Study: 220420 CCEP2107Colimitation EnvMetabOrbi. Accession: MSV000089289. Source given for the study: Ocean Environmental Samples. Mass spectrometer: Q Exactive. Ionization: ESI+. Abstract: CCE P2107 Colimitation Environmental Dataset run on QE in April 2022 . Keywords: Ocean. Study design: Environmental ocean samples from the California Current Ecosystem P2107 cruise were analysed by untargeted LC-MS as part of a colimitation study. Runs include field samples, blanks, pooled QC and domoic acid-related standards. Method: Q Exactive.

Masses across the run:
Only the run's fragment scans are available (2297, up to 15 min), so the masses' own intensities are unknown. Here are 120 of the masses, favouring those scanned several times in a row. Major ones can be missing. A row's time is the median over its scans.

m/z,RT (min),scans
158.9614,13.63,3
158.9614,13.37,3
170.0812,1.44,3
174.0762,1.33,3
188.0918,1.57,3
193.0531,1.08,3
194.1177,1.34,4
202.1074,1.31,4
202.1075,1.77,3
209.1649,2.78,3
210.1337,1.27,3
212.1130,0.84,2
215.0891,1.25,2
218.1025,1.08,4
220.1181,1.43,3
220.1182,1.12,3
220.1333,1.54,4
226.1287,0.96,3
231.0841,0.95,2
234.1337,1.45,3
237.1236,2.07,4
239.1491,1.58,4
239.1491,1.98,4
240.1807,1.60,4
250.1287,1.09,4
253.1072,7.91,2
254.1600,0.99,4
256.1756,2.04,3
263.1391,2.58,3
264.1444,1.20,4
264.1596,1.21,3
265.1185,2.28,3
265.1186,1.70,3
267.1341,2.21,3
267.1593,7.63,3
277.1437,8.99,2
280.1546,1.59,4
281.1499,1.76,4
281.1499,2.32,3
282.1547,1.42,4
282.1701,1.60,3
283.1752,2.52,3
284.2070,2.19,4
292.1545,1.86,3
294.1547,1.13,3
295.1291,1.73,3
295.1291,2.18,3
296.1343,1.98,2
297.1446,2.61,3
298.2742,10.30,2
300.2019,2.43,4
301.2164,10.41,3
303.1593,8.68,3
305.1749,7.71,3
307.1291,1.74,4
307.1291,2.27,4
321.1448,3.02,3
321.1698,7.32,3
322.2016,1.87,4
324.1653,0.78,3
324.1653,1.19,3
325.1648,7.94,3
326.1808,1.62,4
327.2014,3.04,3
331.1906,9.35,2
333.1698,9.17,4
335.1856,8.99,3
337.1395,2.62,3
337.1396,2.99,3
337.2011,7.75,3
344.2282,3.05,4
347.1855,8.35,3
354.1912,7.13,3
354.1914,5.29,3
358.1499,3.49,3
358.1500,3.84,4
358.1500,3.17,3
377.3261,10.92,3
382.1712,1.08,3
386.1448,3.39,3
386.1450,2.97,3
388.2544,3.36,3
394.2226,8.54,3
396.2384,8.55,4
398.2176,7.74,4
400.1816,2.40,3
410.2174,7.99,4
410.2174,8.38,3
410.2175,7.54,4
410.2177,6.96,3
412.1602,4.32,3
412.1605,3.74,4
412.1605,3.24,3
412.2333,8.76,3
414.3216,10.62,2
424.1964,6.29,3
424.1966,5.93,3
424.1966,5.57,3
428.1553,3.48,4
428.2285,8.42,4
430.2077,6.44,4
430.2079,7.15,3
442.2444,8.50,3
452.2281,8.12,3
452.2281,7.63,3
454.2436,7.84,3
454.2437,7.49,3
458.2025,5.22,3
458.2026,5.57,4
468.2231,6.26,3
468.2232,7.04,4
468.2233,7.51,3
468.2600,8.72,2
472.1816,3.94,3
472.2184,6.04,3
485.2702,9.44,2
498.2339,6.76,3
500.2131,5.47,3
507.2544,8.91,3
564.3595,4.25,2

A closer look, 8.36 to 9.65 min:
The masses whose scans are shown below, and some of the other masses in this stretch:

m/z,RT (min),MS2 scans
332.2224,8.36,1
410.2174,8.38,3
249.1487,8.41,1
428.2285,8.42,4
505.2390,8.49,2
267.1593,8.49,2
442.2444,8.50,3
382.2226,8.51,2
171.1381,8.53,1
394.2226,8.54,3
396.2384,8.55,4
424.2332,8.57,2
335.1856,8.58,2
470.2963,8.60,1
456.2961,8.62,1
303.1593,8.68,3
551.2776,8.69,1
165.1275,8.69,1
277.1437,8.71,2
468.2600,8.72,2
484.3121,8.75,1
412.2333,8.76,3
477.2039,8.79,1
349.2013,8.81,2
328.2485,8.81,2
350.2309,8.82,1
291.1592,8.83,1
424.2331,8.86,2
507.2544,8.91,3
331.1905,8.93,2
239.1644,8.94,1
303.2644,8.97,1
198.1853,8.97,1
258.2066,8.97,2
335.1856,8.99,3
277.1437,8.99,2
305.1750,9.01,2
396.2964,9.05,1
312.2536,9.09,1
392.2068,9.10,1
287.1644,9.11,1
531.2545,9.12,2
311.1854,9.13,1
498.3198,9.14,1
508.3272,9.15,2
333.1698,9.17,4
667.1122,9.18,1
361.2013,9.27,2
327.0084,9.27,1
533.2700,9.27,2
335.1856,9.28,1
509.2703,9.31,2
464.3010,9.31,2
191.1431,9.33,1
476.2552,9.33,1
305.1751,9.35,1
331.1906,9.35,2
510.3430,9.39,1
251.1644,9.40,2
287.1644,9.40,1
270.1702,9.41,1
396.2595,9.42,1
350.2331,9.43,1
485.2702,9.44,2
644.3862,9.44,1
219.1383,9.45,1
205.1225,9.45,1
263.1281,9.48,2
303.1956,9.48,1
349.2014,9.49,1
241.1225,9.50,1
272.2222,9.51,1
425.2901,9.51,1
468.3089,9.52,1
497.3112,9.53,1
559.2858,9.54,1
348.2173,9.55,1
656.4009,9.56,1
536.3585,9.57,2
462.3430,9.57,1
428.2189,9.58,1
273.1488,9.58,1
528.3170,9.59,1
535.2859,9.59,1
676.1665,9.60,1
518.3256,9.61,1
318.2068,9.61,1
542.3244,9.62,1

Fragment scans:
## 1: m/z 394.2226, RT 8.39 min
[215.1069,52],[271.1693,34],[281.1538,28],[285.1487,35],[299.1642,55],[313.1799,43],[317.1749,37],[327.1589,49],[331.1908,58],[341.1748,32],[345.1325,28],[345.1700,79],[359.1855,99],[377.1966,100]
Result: C21H32NO6+; most likely C21H28O6 as [M+NH4]+. No structure assigned. Confidence 0.97.
Assigned peaks: 215.1069 = C14H15O2+ | 271.1693 = C18H23O2+ | 281.1538 = C19H21O2+ | 285.1487 = C18H21O3+ | 299.1642 = C19H23O3+ | 313.1799 = C20H25O3+ | 317.1749 = C19H25O4+ | 327.1589 = C20H23O4+ | 331.1908 = C20H27O4+ | 341.1748 = C21H25O4+ | 345.1700 = C20H25O5+ | 359.1855 = C21H27O5+ | 377.1966 = C21H29O6+

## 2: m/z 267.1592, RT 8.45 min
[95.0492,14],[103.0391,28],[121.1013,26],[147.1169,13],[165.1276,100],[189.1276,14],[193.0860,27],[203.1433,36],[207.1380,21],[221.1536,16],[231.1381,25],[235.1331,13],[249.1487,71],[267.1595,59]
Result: Ion formula C15H23O4+; adduct and structure open. Confidence 1.00.
Assigned peaks: 95.0492 = C6H7O+ | 103.0391 = C4H7O3+ | 121.1013 = C9H13+ | 147.1169 = C11H15+ | 165.1276 = C11H17O+ | 189.1276 = C13H17O+ | 193.0860 = C11H13O3+ | 203.1433 = C14H19O+ | 207.1380 = C13H19O2+ | 221.1536 = C14H21O2+ | 231.1381 = C15H19O2+ | 235.1331 = C14H19O3+ | 249.1487 = C15H21O3+ | 267.1595 = precursor

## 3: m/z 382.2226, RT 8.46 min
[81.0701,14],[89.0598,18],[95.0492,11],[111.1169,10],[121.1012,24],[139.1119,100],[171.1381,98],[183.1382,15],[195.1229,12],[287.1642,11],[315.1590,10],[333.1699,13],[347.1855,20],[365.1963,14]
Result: C20H32NO6+; most likely C20H28O6 as [M+NH4]+. No structure assigned. Confidence 0.98.
Assigned peaks: 81.0701 = C6H9+ | 89.0598 = C4H9O2+ | 95.0492 = C6H7O+ | 111.1169 = C8H15+ | 121.1012 = C9H13+ | 139.1119 = C9H15O+ | 171.1381 = C10H19O2+ | 183.1382 = C11H19O2+ | 195.1229 = C8H19O5+ | 287.1642 = C18H23O3+ | 315.1590 = C19H23O4+ | 333.1699 = C19H25O5+ | 347.1855 = C20H27O5+ | 365.1963 = C20H29O6+

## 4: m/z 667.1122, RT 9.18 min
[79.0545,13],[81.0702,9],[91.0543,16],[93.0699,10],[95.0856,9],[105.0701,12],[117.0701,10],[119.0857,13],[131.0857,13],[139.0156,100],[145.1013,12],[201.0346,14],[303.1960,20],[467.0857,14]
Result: Low-mass fragments fit 145.1013 C11H13+, 131.0857 C10H11+, 119.0857 C9H11+, 117.0701 C9H9+, 105.0701 C8H9+, 95.0856 C7H11+, 93.0699 C7H9+, 91.0543 C7H7+, 81.0702 C6H9+, 79.0545 C6H7+. Ranked ion formulas (unconfirmed): C26H28NaO19+ 0.47. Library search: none.

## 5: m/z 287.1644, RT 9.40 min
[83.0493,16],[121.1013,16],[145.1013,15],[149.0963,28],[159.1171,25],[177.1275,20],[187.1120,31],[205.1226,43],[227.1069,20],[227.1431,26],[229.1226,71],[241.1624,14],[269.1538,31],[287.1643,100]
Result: Ion formula C18H23O3+; adduct and structure open. Confidence 1.00.
Assigned peaks: 83.0493 = C5H7O+ | 121.1013 = C9H13+ | 145.1013 = C11H13+ | 149.0963 = C10H13O+ | 159.1171 = C12H15+ | 177.1275 = C12H17O+ | 187.1120 = C13H15O+ | 205.1226 = C13H17O2+ | 227.1069 = C15H15O2+ | 227.1431 = C16H19O+ | 229.1226 = C15H17O2+ | 269.1538 = C18H21O2+ | 287.1643 = precursor

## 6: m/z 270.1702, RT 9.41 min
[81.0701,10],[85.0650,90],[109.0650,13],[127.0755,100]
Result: Precursor ion composition C14H24NO4+; no structure assigned.
Assigned peaks: 81.0701 = C6H9+ | 85.0650 = C5H9O+ | 109.0650 = C7H9O+ | 127.0755 = C7H11O2+

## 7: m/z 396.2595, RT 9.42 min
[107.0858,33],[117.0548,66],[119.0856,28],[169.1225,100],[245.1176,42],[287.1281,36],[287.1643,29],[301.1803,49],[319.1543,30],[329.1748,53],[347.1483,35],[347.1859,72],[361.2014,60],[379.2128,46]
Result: Best ion formula, uncertain: C18H38NO8+. The call may need more than this one scan. Much of the strong signal is not assigned to this ion.

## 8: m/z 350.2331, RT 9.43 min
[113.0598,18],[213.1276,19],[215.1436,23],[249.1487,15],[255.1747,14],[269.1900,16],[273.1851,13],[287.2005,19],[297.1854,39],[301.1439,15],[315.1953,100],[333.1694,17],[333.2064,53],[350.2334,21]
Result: C20H32NO4+; most likely C20H28O4 as [M+NH4]+. No structure assigned. Confidence 0.95.
Assigned peaks: 113.0598 = C6H9O2+ | 215.1436 = C15H19O+ | 249.1487 = C15H21O3+ | 255.1747 = C18H23O+ | 269.1900 = C19H25O+ | 273.1851 = C18H25O2+ | 287.2005 = C19H27O2+ | 297.1854 = C20H25O2+ | 315.1953 = C20H27O3+ | 333.2064 = C20H29O4+ | 350.2334 = precursor

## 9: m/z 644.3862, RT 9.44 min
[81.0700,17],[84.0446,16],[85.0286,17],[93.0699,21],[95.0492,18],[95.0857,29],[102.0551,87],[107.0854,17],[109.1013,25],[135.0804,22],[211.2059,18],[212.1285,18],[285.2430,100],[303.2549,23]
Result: Ion formula C29H58NO14+; adduct and structure open. Confidence 0.99.
Assigned peaks: 81.0700 = C6H9+ | 85.0286 = C4H5O2+ | 93.0699 = C7H9+ | 95.0492 = C6H7O+ | 95.0857 = C7H11+ | 107.0854 = C8H11+ | 109.1013 = C8H13+ | 135.0804 = C9H11O+ | 211.2059 = C14H27O+ | 212.1285 = C11H18NO3+ | 285.2430 = C17H33O3+

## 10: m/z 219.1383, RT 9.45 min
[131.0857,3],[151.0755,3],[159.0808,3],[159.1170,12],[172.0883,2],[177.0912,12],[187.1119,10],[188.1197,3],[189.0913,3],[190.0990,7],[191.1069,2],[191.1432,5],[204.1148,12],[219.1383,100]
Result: Ion formula C14H19O2+; adduct and structure open. Confidence 1.00.
Assigned peaks: 131.0857 = C10H11+ | 151.0755 = C9H11O2+ | 159.0808 = C11H11O+ | 159.1170 = C12H15+ | 172.0883 = C12H12O+• | 177.0912 = C11H13O2+ | 187.1119 = C13H15O+ | 188.1197 = C13H16O+• | 189.0913 = C12H13O2+ | 190.0990 = C12H14O2+• | 191.1069 = C12H15O2+ | 191.1432 = C13H19O+ | 204.1148 = C13H16O2+• | 219.1383 = precursor

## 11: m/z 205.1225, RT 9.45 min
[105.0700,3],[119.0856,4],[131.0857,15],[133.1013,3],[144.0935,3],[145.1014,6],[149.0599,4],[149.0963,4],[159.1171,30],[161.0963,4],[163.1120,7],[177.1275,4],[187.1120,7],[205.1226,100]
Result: Ion formula C13H17O2+; adduct and structure open. Confidence 1.00.
Assigned peaks: 105.0700 = C8H9+ | 119.0856 = C9H11+ | 131.0857 = C10H11+ | 133.1013 = C10H13+ | 145.1014 = C11H13+ | 149.0599 = C9H9O2+ | 149.0963 = C10H13O+ | 159.1171 = C12H15+ | 161.0963 = C11H13O+ | 163.1120 = C11H15O+ | 177.1275 = C12H17O+ | 187.1120 = C13H15O+ | 205.1226 = precursor

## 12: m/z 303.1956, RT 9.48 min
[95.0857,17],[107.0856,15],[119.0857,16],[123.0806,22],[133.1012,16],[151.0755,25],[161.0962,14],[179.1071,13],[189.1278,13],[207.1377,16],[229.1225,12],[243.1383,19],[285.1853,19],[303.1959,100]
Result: Ion formula C19H27O3+; adduct and structure open. Confidence 1.00.
Assigned peaks: 95.0857 = C7H11+ | 107.0856 = C8H11+ | 119.0857 = C9H11+ | 123.0806 = C8H11O+ | 133.1012 = C10H13+ | 151.0755 = C9H11O2+ | 161.0962 = C11H13O+ | 179.1071 = C11H15O2+ | 189.1278 = C13H17O+ | 207.1377 = C13H19O2+ | 229.1225 = C15H17O2+ | 243.1383 = C16H19O2+ | 285.1853 = C19H25O2+ | 303.1959 = precursor

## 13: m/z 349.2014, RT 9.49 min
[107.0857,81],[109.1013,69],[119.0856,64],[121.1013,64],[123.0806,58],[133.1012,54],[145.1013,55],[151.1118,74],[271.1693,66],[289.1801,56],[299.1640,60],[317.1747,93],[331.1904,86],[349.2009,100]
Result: C20H29O5+; most likely C20H28O5 as [M+H]+. No structure assigned. Confidence 0.88.
Assigned peaks: 107.0857 = C8H11+ | 109.1013 = C8H13+ | 119.0856 = C9H11+ | 121.1013 = C9H13+ | 123.0806 = C8H11O+ | 133.1012 = C10H13+ | 145.1013 = C11H13+ | 151.1118 = C10H15O+ | 271.1693 = C18H23O2+ | 289.1801 = C18H25O3+ | 299.1640 = C19H23O3+ | 317.1747 = C19H25O4+ | 331.1904 = C20H27O4+ | 349.2009 = precursor

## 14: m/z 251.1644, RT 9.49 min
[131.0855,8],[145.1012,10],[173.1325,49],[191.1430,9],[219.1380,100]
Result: C15H23O3+; most likely C15H22O3 as [M+H]+. No structure assigned. Confidence 0.96.
Assigned peaks: 131.0855 = C10H11+ | 145.1012 = C11H13+ | 173.1325 = C13H17+ | 191.1430 = C13H19O+ | 219.1380 = C14H19O2+
Chance of each structure for C15H22O3 [M+H]+: C=C1C2CCC(C)(C)C1CCC(=O)C2C(=O)OC, p=0.06 | 3-(2-adamantyl)-2-(methoxymethyl)prop-2-enoic acid, COCC(=CC1C2CC3CC(C2)CC1C3)C(=O)O, p=0.04 | not listed, p=0.90

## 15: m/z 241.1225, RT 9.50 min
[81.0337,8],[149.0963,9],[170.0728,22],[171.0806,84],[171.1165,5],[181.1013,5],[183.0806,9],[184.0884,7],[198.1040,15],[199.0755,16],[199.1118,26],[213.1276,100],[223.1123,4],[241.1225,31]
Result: Ion formula C16H17O2+; adduct and structure open. Confidence 1.00.
Assigned peaks: 81.0337 = C5H5O+ | 149.0963 = C10H13O+ | 170.0728 = C12H10O+• | 171.0806 = C12H11O+ | 171.1165 = C13H15+ | 181.1013 = C14H13+ | 183.0806 = C13H11O+ | 198.1040 = C14H14O+• | 199.0755 = C13H11O2+ | 199.1118 = C14H15O+ | 213.1276 = C15H17O+ | 223.1123 = C16H15O+ | 241.1225 = precursor

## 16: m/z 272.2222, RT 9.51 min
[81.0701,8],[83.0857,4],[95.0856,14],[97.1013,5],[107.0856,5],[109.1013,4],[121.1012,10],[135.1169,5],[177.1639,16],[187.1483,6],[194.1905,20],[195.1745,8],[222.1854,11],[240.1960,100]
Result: Ion formula C15H30NO3+; adduct and structure open. Confidence 1.00.
Assigned peaks: 81.0701 = C6H9+ | 83.0857 = C6H11+ | 95.0856 = C7H11+ | 97.1013 = C7H13+ | 107.0856 = C8H11+ | 109.1013 = C8H13+ | 121.1012 = C9H13+ | 135.1169 = C10H15+ | 177.1639 = C13H21+ | 187.1483 = C14H19+ | 194.1905 = C13H24N+ | 195.1745 = C13H23O+ | 222.1854 = C14H24NO+ | 240.1960 = C14H26NO2+

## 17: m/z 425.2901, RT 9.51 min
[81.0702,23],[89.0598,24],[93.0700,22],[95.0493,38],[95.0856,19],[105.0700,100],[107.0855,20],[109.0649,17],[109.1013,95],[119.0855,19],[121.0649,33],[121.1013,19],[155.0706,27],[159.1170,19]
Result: Ion formula C24H41O6+; adduct and structure open. Confidence 1.00.
Assigned peaks: 81.0702 = C6H9+ | 93.0700 = C7H9+ | 95.0493 = C6H7O+ | 95.0856 = C7H11+ | 105.0700 = C8H9+ | 107.0855 = C8H11+ | 109.0649 = C7H9O+ | 109.1013 = C8H13+ | 119.0855 = C9H11+ | 121.0649 = C8H9O+ | 121.1013 = C9H13+ | 155.0706 = C8H11O3+ | 159.1170 = C12H15+

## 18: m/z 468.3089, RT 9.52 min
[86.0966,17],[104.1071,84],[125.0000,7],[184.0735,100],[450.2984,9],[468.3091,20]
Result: Fragments are those of a lysophosphatidylcholine. Mass fits LPC 14:0, C22H46NO7P, as [M+H]+. Branching and the place of the chain on the backbone are not determined.
Assigned peaks: 86.0966 = C5H12N+ | 104.1071 = C5H14NO+ | 125.0000 = C2H6O4P+ | 184.0735 = C5H15NO4P+ | 450.2984 = C22H45NO6P+ | 468.3091 = precursor

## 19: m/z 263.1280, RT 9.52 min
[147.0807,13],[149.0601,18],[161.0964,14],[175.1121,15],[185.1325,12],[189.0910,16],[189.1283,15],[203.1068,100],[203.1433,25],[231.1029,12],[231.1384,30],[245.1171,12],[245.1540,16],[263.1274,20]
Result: Ion formula C15H19O4+; adduct and structure open. Confidence 1.00.
Assigned peaks: 147.0807 = C10H11O+ | 149.0601 = C9H9O2+ | 161.0964 = C11H13O+ | 175.1121 = C12H15O+ | 185.1325 = C14H17+ | 189.0910 = C12H13O2+ | 189.1283 = C13H17O+ | 203.1068 = C13H15O2+ | 245.1171 = C15H17O3+ | 263.1274 = precursor

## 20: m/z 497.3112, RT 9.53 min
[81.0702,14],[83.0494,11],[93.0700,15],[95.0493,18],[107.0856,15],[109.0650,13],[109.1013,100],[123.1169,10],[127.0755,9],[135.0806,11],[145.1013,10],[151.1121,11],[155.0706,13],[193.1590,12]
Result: C27H45O8+; most likely C27H44O8 as [M+H]+. No structure assigned. Confidence 0.85.
Assigned peaks: 81.0702 = C6H9+ | 83.0494 = C5H7O+ | 93.0700 = C7H9+ | 95.0493 = C6H7O+ | 107.0856 = C8H11+ | 109.0650 = C7H9O+ | 109.1013 = C8H13+ | 123.1169 = C9H15+ | 127.0755 = C7H11O2+ | 135.0806 = C9H11O+ | 145.1013 = C11H13+ | 151.1121 = C10H15O+ | 155.0706 = C8H11O3+ | 193.1590 = C13H21O+

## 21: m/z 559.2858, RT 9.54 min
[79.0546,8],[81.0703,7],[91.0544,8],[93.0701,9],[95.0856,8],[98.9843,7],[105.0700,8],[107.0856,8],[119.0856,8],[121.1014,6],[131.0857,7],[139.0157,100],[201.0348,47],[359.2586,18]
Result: Best ion formula, uncertain: C28H48O7PS+. Confidence 0.85.
Assigned peaks: 79.0546 = C6H7+ | 81.0703 = C6H9+ | 91.0544 = C7H7+ | 93.0701 = C7H9+ | 95.0856 = C7H11+ | 98.9843 = H4O4P+ | 105.0700 = C8H9+ | 107.0856 = C8H11+ | 119.0856 = C9H11+ | 121.1014 = C9H13+ | 131.0857 = C10H11+ | 139.0157 = C3H8O4P+ | 201.0348 = C5H14O4PS+ | 359.2586 = C23H35O3+

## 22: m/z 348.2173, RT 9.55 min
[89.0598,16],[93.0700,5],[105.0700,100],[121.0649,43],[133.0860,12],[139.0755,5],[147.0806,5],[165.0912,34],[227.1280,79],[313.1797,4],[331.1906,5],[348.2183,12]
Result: C20H30NO4+; most likely C20H26O4 as [M+NH4]+. No structure assigned. Confidence 0.96.
Assigned peaks: 93.0700 = C7H9+ | 105.0700 = C8H9+ | 121.0649 = C8H9O+ | 139.0755 = C8H11O2+ | 147.0806 = C10H11O+ | 165.0912 = C10H13O2+ | 227.1280 = C12H19O4+ | 313.1797 = C20H25O3+ | 331.1906 = C20H27O4+ | 348.2183 = precursor
Chance of each structure for C20H26O4 [M+NH4]+: CC(OCCOCCOCCOc1ccccc1)c1ccccc1 (in silico), p=0.14 | not listed, p=0.86

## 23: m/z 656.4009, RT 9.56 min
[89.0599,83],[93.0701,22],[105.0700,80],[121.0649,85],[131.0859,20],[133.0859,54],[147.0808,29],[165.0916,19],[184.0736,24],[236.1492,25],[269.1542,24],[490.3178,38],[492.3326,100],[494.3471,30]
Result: Ion formula C34H58NO11+; adduct and structure open. This scan alone may not settle the call. Confidence 0.95.
Assigned peaks: 89.0599 = C4H9O2+ | 93.0701 = C7H9+ | 105.0700 = C8H9+ | 121.0649 = C8H9O+ | 131.0859 = C10H11+ | 133.0859 = C6H13O3+ | 147.0808 = C10H11O+ | 165.0916 = C10H13O2+ | 236.1492 = C10H22NO5+ | 269.1542 = C18H21O2+ | 490.3178 = C28H44NO6+ | 492.3326 = C28H46NO6+ | 494.3471 = C28H48NO6+

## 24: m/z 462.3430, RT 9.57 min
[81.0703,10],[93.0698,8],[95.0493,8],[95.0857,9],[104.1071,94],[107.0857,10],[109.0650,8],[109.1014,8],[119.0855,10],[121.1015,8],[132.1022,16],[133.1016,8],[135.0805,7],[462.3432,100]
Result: [M+H]+ of C24H47NO7; a weak lead is LDGCC 14:0, CCCCCCCCCCCCCC(=O)OCC(O)COC(OCC[N+](C)(C)C)C(=O)[O-] or something close to it. Confidence 0.62.
Assigned peaks: 81.0703 = C6H9+ | 93.0698 = C7H9+ | 95.0493 = C6H7O+ | 95.0857 = C7H11+ | 104.1071 = C5H14NO+ | 107.0857 = C8H11+ | 109.0650 = C7H9O+ | 109.1014 = C8H13+ | 119.0855 = C9H11+ | 121.1015 = C9H13+ | 132.1022 = C6H14NO2+ | 133.1016 = C10H13+ | 135.0805 = C9H11O+ | 462.3432 = precursor
Chance of each structure for C24H47NO7 [M+H]+: LDGCC 14:0, CCCCCCCCCCCCCC(=O)OCC(O)COC(OCC[N+](C)(C)C)C(=O)[O-], p=0.41 | not listed, p=0.59

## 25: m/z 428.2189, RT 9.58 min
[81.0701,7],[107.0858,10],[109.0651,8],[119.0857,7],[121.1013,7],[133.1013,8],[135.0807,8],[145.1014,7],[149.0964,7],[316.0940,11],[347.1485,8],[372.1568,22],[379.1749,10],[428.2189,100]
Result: Mass differences fit C4H8 to 372.1568. Low-mass fragments fit 149.0964 C10H13O+, 145.1014 C11H13+, 135.0807 C9H11O+, 133.1013 C10H13+, 121.1013 C9H13+, 119.0857 C9H11+, 109.0651 C7H9O+, 107.0858 C8H11+, 81.0701 C6H9+. No confident formula. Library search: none.

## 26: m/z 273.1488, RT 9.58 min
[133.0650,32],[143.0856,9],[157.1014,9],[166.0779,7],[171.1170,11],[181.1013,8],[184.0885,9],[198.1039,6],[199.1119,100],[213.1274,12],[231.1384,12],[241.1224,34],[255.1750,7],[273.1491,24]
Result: Ion formula C17H21O3+; adduct and structure open. Confidence 0.99.
Assigned peaks: 133.0650 = C9H9O+ | 143.0856 = C11H11+ | 157.1014 = C12H13+ | 171.1170 = C13H15+ | 181.1013 = C14H13+ | 199.1119 = C14H15O+ | 213.1274 = C15H17O+ | 231.1384 = C15H19O2+ | 241.1224 = C16H17O2+ | 273.1491 = precursor

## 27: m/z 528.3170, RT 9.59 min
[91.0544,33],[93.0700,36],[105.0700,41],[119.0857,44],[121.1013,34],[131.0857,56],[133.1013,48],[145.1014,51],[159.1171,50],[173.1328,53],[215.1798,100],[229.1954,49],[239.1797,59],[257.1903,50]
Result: Best ion formula, uncertain: C27H46NO9+. Confidence 0.60.
Assigned peaks: 91.0544 = C7H7+ | 93.0700 = C7H9+ | 105.0700 = C8H9+ | 119.0857 = C9H11+ | 121.1013 = C9H13+ | 131.0857 = C10H11+ | 133.1013 = C10H13+ | 145.1014 = C11H13+ | 159.1171 = C12H15+ | 173.1328 = C13H17+ | 215.1798 = C16H23+ | 229.1954 = C17H25+ | 239.1797 = C18H23+ | 257.1903 = C18H25O+

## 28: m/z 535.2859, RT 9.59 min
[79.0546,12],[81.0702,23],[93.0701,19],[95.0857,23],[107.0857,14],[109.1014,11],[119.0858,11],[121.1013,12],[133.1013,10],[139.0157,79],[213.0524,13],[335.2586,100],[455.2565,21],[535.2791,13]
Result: Low-mass fragments fit 133.1013 C10H13+, 121.1013 C9H13+, 119.0858 C9H11+, 109.1014 C8H13+, 107.0857 C8H11+, 95.0857 C7H11+, 93.0701 C7H9+, 81.0702 C6H9+, 79.0546 C6H7+. Ranked ion formulas (unconfirmed): C26H48O7PS+ 0.11. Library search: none.

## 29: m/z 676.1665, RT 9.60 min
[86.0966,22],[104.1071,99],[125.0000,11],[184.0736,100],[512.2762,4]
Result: Low-mass fragments fit 104.1071 C5H14NO+, 86.0966 C5H12N+. Ranked ion formulas (unconfirmed): C34H30NO14+ 0.47. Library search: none.

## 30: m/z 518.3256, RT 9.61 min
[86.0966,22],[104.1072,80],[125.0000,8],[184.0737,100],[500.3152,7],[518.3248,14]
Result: [M+H]+ of LPC 18:3, C26H48NO7P (rule-based lipid annotation). The chain is known only by its carbons and double bonds.
Assigned peaks: 86.0966 = C5H12N+ | 104.1072 = C5H14NO+ | 125.0000 = C2H6O4P+ | 184.0737 = C5H15NO4P+ | 500.3152 = C26H47NO6P+ | 518.3248 = precursor

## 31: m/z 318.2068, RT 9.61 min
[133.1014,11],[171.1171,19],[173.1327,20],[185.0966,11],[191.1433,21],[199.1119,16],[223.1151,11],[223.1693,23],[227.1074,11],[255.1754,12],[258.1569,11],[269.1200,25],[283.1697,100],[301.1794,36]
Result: Ion formula C19H28NO3+; adduct and structure open. Confidence 1.00.
Assigned peaks: 133.1014 = C10H13+ | 171.1171 = C13H15+ | 173.1327 = C13H17+ | 185.0966 = C13H13O+ | 191.1433 = C13H19O+ | 199.1119 = C14H15O+ | 223.1693 = C14H23O2+ | 255.1754 = C18H23O+ | 283.1697 = C19H23O2+ | 301.1794 = C19H25O3+

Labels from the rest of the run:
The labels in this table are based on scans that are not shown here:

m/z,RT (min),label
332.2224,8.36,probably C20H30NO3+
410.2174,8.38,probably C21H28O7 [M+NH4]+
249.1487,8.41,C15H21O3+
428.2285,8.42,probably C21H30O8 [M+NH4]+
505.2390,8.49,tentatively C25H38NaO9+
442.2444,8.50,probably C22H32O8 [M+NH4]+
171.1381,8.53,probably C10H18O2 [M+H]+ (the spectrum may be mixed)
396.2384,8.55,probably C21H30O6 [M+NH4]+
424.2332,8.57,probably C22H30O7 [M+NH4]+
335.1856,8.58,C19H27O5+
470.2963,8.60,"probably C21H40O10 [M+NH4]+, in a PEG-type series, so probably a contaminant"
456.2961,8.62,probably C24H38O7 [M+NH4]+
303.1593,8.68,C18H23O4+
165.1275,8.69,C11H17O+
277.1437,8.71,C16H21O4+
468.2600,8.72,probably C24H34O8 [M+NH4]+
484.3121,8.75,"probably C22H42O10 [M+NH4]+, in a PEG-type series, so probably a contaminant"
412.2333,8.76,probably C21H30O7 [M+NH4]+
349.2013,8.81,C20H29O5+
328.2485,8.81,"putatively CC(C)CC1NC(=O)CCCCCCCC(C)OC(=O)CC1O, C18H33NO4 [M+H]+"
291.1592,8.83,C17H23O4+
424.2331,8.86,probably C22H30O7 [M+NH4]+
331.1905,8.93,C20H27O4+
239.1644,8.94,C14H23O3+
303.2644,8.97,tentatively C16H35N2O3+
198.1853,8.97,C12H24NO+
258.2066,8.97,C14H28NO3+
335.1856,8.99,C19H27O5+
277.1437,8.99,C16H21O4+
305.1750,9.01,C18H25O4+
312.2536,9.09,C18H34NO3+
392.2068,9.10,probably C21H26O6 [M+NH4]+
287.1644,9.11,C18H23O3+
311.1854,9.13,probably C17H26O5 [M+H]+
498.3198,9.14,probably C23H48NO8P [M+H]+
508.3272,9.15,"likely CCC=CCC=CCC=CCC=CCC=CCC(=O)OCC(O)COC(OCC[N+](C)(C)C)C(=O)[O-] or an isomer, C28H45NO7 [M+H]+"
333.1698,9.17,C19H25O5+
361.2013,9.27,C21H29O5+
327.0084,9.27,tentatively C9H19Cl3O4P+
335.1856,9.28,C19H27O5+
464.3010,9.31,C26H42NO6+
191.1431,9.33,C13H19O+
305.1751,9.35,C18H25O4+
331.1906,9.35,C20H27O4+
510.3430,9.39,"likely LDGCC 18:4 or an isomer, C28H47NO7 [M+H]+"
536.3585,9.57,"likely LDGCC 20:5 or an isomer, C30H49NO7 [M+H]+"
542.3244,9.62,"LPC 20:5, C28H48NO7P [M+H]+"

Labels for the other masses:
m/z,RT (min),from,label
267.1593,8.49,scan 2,C15H23O4+
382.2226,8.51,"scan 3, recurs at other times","probably C20H28O6 [M+NH4]+ (perhaps background, or a peak's tail)"
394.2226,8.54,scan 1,probably C21H28O6 [M+NH4]+
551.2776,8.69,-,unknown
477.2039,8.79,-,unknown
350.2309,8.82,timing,probably [M+Na]+ of the molecule that gives 328.2485 (putatively CC(C)CC1NC(=O)CCCCCCCC(C)OC(=O)CC1O)
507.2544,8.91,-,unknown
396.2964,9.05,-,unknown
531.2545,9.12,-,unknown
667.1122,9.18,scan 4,unknown
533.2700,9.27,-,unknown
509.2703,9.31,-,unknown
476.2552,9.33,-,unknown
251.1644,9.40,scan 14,probably C15H22O3 [M+H]+
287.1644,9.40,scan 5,C18H23O3+
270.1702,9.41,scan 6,C14H24NO4+
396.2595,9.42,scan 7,"tentatively C18H38NO8+ (the spectrum may be mixed), in a PEG-type series, so probably a contaminant"
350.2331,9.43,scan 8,probably C20H28O4 [M+NH4]+
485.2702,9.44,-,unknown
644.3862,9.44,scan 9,C29H58NO14+
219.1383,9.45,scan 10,C14H19O2+
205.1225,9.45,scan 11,C13H17O2+
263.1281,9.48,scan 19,C15H19O4+
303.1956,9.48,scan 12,C19H27O3+
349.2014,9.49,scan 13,probably C20H28O5 [M+H]+
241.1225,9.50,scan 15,C16H17O2+
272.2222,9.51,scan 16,C15H30NO3+
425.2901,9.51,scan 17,C24H41O6+
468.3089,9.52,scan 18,"LPC 14:0, C22H46NO7P [M+H]+"
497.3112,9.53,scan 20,probably C27H44O8 [M+H]+
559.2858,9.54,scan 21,tentatively C28H48O7PS+
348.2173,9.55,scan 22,probably C20H26O4 [M+NH4]+
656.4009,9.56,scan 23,probably C34H58NO11+
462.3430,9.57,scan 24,"tentatively LDGCC 14:0 or an isomer, C24H47NO7 [M+H]+"
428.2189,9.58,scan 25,unknown
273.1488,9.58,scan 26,C17H21O3+
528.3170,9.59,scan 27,tentatively C27H46NO9+
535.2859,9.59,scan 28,unknown
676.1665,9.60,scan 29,unknown
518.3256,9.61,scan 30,"LPC 18:3, C26H48NO7P [M+H]+"
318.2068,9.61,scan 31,C19H28NO3+

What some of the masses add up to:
- At 8.81 min, 2 masses probably come from one molecule, putatively CC(C)CC1NC(=O)CCCCCCCC(C)OC(=O)CC1O (C18H33NO4): 328.2485 [M+H]+ and 350.2309 [M+Na]+.